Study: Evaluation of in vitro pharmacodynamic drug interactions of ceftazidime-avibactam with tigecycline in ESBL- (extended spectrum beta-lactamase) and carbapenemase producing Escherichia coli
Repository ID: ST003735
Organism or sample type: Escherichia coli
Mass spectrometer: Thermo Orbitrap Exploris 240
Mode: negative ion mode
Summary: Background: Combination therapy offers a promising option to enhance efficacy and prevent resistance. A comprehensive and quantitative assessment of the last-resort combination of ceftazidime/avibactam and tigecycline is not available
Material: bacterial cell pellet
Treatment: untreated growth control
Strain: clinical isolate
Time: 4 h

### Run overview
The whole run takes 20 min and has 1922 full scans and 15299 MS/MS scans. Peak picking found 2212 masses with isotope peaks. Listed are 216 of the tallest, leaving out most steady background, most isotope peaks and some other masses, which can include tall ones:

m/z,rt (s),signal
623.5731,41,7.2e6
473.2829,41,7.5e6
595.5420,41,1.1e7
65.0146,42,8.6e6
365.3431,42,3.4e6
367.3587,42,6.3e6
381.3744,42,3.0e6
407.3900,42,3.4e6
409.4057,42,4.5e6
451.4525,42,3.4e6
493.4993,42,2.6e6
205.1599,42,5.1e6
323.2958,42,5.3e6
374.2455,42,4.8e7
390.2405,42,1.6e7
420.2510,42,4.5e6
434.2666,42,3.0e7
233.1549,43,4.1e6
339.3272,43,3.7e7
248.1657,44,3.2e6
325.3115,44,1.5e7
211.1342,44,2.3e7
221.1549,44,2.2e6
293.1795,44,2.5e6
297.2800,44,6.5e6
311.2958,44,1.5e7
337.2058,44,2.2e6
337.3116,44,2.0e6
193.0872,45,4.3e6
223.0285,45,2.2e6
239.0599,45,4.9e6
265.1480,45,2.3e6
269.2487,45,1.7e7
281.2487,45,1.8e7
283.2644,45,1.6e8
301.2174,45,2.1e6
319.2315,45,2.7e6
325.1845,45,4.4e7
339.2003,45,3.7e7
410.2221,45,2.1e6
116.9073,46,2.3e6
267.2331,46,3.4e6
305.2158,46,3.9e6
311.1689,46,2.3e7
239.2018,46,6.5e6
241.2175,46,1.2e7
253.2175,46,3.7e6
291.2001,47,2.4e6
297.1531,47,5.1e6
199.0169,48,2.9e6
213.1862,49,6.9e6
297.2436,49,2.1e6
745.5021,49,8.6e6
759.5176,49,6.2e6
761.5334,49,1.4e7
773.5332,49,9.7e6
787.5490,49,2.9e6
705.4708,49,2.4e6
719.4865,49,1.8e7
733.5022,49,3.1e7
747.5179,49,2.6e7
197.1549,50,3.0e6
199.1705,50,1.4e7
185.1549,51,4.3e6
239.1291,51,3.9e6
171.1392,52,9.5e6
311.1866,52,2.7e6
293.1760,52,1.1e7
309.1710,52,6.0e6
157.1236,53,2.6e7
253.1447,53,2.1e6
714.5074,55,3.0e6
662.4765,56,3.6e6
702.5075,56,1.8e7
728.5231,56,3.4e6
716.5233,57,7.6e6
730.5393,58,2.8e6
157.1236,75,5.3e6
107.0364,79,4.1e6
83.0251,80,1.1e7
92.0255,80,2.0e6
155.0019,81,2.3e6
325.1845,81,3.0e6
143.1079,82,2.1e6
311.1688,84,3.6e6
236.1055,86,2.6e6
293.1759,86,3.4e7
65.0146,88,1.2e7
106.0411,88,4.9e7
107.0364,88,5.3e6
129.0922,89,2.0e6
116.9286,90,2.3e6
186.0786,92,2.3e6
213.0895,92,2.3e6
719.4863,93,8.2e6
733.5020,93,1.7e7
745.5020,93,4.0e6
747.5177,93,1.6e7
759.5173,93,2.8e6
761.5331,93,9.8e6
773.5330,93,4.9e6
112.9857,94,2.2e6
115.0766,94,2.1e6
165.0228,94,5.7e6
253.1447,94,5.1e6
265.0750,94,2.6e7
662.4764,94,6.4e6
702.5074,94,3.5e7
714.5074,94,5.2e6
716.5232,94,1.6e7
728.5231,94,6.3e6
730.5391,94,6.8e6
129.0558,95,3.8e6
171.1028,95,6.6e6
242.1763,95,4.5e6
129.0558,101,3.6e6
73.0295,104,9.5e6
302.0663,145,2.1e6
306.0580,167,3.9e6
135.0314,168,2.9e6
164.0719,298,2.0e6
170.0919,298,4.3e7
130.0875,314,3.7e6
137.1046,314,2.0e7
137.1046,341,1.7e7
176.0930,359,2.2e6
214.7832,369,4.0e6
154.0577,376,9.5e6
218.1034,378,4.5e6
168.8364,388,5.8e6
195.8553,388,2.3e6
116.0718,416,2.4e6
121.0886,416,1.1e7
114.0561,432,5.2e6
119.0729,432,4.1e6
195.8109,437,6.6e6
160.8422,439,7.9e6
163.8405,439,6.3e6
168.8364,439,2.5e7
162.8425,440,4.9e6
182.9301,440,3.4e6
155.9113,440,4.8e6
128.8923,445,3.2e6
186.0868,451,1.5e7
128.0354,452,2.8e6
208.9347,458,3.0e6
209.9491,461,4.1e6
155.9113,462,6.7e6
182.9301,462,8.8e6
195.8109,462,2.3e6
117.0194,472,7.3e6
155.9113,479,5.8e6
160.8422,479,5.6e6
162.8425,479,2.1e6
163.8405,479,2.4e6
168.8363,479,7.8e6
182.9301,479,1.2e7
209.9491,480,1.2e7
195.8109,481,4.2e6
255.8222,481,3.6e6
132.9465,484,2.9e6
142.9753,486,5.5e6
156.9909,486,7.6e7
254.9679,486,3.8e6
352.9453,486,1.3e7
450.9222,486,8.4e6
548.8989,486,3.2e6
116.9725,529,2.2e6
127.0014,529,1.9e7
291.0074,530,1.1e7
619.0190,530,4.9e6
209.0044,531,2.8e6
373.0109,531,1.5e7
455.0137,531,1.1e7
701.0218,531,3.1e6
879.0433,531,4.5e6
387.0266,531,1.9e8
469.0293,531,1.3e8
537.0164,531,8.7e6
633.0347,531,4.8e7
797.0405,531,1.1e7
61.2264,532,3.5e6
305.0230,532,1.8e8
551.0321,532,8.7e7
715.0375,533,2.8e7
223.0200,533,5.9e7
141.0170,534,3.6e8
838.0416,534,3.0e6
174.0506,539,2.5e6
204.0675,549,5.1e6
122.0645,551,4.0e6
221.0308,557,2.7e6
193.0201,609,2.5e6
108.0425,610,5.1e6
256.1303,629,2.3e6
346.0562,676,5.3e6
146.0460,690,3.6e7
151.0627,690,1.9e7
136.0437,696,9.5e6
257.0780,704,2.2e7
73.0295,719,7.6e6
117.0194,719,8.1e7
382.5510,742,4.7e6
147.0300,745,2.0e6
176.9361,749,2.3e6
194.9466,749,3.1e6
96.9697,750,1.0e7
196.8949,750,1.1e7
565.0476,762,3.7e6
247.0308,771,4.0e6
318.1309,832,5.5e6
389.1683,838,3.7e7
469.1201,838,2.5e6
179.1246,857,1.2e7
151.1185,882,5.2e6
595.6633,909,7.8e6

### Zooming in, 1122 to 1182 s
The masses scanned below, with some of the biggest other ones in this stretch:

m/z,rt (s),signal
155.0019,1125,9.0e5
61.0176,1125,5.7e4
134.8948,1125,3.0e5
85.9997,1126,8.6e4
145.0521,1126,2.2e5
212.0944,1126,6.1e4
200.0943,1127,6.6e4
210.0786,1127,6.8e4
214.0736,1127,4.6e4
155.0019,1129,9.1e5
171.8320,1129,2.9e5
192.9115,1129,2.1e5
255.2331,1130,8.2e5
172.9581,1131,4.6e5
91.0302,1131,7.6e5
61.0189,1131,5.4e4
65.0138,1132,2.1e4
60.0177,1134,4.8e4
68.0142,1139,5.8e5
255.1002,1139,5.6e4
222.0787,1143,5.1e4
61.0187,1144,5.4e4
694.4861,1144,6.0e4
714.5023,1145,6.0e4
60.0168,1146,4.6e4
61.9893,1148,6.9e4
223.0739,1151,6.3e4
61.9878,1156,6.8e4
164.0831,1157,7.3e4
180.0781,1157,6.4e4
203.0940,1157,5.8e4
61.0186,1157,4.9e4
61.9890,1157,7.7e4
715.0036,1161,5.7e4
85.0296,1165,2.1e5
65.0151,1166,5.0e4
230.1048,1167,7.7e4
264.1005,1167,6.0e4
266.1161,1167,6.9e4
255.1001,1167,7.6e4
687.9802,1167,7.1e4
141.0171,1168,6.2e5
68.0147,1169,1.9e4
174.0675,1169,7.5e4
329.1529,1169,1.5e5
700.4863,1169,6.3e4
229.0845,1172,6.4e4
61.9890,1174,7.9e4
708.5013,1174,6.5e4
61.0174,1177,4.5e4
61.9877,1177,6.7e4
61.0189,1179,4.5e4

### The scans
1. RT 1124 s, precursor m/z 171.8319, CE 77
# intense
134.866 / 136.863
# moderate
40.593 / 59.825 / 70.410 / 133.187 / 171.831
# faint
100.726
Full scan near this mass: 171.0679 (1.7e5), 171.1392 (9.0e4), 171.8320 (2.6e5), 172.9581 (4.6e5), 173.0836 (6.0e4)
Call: Reads as inorganic or metal-containing ion. A better scan would help confirm this. Estimated probability 0.78.

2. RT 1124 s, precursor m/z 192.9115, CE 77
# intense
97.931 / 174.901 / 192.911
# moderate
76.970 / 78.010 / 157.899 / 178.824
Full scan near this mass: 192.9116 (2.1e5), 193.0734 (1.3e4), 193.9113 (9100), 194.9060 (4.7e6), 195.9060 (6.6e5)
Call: Reads as inorganic or metal-containing ion. A better scan would help confirm this. Estimated probability 0.78.

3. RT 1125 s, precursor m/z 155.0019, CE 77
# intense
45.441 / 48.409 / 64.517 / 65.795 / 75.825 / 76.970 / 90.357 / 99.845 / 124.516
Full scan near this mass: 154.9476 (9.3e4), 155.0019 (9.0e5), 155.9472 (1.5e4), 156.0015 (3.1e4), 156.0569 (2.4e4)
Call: Composition C3H7O5S-; not identified further. A better scan would help confirm this.

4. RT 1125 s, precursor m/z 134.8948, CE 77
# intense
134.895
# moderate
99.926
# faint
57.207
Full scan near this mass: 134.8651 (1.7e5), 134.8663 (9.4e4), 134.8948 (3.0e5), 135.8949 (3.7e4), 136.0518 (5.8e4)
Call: Reads as inorganic or metal-containing ion. A better scan would help confirm this. Estimated probability 0.78.

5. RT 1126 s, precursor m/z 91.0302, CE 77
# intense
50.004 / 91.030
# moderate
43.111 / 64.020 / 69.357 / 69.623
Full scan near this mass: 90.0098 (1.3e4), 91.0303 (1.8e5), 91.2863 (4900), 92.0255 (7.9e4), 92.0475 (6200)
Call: Likely formula C5H4N2 ([M-H]-, ion C5H3N2-). Estimated probability 0.98.
Possible structures for C5H4N2 [M-H]- (probability):
Pyrrole-2-carbonitrile, N#Cc1ccc[nH]1: 0.11
1H-pyrrole-3-carbonitrile, N#Cc1cc[nH]c1: 0.07
pent-2-enedinitrile, N#CC=CCC#N: 0.03
none of these: 0.79
Fragment ions:
50.004 C3N- loss of C2H3N
64.020 C4H2N- loss of HCN
91.030 C5H3N2- precursor

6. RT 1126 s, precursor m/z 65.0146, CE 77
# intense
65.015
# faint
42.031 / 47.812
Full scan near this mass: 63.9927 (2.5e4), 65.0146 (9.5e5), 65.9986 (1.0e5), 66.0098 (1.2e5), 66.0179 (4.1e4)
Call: Composition C3HN2-; not identified further. A better scan would help confirm this.

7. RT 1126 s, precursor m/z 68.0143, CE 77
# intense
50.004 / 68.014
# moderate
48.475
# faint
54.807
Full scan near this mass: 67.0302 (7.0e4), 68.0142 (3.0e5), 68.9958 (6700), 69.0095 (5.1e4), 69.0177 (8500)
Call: Likely formula C3H3NO ([M-H]-, ion C3H2NO-). A better scan would help confirm this. Estimated probability 0.84.
Fragment ions:
50.004 C3N- loss of H2O
68.014 C3H2NO- precursor

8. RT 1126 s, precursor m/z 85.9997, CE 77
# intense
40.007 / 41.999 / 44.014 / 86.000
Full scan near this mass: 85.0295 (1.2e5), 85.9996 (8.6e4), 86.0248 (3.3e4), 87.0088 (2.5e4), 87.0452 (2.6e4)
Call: Ion formula probably CN3O2-.

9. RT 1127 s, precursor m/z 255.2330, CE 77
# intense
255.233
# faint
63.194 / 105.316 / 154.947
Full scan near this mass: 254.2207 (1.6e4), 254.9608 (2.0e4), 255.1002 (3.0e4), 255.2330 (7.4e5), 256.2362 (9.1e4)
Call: Composition C16H31O2-; not identified further. A better scan would help confirm this.

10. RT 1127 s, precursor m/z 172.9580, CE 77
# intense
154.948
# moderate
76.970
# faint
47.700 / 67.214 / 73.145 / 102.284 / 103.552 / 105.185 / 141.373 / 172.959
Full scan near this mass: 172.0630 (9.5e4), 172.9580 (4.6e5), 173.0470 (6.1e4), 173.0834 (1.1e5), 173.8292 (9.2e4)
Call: Ion formula probably C2H5O5S2-. A better scan would help confirm this. Estimated probability 0.87.
Fragment ions:
76.970 CHO2S- loss of CH4O3S
154.948 C2H3O4S2- loss of H2O
172.959 C2H5O5S2- precursor

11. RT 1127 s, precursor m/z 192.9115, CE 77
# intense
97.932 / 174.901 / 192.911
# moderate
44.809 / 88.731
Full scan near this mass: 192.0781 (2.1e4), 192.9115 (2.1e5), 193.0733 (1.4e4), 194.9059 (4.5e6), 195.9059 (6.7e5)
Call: Reads as inorganic or metal-containing ion. A better scan would help confirm this. Estimated probability 0.78.

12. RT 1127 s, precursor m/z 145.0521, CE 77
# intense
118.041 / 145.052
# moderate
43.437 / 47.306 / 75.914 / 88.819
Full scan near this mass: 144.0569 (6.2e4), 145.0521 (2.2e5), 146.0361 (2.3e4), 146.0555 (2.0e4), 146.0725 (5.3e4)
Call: Likely formula C7H6N4 ([M-H]-, ion C7H5N4-). A better scan would help confirm this. Estimated probability 0.88.
Fragment ions:
118.041 C6H4N3- loss of HCN
145.052 C7H5N4- precursor

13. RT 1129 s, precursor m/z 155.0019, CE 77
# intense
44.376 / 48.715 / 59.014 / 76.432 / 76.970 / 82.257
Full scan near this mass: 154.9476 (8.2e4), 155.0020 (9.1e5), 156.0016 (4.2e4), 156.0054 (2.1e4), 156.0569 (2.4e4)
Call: Ion formula probably C3H7O5S-.

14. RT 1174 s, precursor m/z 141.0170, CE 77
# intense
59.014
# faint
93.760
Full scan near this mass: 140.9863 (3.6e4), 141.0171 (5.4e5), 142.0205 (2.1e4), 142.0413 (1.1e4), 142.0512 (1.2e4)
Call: Ion formula probably C4H6NaO4-. This ion alone may not settle the call. Estimated probability 0.68.
Fragment ions:
59.014 C2H3O2- loss of C2H3NaO2

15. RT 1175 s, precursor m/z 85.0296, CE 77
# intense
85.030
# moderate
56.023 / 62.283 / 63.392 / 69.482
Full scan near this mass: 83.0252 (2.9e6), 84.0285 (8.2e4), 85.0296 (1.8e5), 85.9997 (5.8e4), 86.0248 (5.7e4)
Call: Ion formula probably C4H5O2-. A better scan would help confirm this.

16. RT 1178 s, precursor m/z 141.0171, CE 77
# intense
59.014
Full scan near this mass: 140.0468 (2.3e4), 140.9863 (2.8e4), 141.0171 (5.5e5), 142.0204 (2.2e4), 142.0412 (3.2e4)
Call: Ion formula probably C4H6NaO4-. This ion alone may not settle the call. Estimated probability 0.76.
Fragment ions:
59.014 C2H3O2- loss of C2H3NaO2

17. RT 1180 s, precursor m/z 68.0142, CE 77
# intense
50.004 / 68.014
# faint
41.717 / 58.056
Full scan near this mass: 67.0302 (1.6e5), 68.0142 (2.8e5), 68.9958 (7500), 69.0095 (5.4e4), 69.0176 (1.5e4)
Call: Likely formula C3H3NO ([M-H]-, ion C3H2NO-). A better scan would help confirm this. Estimated probability 0.85.
Fragment ions:
50.004 C3N- loss of H2O
68.014 C3H2NO- precursor

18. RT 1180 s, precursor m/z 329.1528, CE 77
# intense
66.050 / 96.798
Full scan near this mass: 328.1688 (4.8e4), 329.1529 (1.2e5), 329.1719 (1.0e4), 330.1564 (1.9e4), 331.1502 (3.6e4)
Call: Ion formula probably C17H26ClO4-. A better scan would help confirm this. Much of the strong signal is not assigned to this ion.

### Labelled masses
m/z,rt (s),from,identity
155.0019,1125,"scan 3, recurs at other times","probably C3H7O5S- (perhaps background, or a peak's tail)"
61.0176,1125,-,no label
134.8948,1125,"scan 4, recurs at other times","probably an inorganic or metal-containing ion (perhaps background, or a peak's tail)"
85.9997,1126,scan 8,tentatively CN3O2-
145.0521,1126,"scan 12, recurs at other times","probably C7H6N4 [M-H]- (perhaps background, or a peak's tail)"
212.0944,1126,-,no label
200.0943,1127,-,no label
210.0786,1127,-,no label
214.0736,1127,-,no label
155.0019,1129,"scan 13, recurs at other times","tentatively C3H7O5S- (perhaps background, or a peak's tail)"
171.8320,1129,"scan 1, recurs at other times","probably an inorganic or metal-containing ion (perhaps background, or a peak's tail)"
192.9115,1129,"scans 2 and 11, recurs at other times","probably an inorganic or metal-containing ion (perhaps background, or a peak's tail)"
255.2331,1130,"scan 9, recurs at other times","probably C16H31O2- (perhaps background, or a peak's tail)"
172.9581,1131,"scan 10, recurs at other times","tentatively C2H5O5S2- (perhaps background, or a peak's tail)"
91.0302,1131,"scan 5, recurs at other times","probably C5H4N2 [M-H]- (perhaps background, or a peak's tail)"
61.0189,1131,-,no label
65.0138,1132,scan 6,probably C3HN2-
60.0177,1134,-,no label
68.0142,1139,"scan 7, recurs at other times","probably C3H3NO [M-H]- (perhaps background, or a peak's tail)"
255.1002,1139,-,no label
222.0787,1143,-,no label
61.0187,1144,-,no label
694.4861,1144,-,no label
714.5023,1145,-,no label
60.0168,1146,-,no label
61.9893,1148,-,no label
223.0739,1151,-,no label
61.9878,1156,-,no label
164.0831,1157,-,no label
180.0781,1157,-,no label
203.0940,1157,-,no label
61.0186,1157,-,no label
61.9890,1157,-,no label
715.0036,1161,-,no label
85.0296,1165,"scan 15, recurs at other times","tentatively C4H5O2- (perhaps background, or a peak's tail)"
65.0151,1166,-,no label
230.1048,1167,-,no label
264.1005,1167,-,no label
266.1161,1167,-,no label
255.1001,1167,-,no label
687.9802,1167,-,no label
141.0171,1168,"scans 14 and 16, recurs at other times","tentatively C4H6NaO4- (perhaps background, or a peak's tail)"
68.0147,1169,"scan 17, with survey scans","probably an isotope peak of 66.0098, and not the ion that its scan alone suggests"
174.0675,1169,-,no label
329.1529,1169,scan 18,tentatively C17H26ClO4- (the spectrum may be mixed)
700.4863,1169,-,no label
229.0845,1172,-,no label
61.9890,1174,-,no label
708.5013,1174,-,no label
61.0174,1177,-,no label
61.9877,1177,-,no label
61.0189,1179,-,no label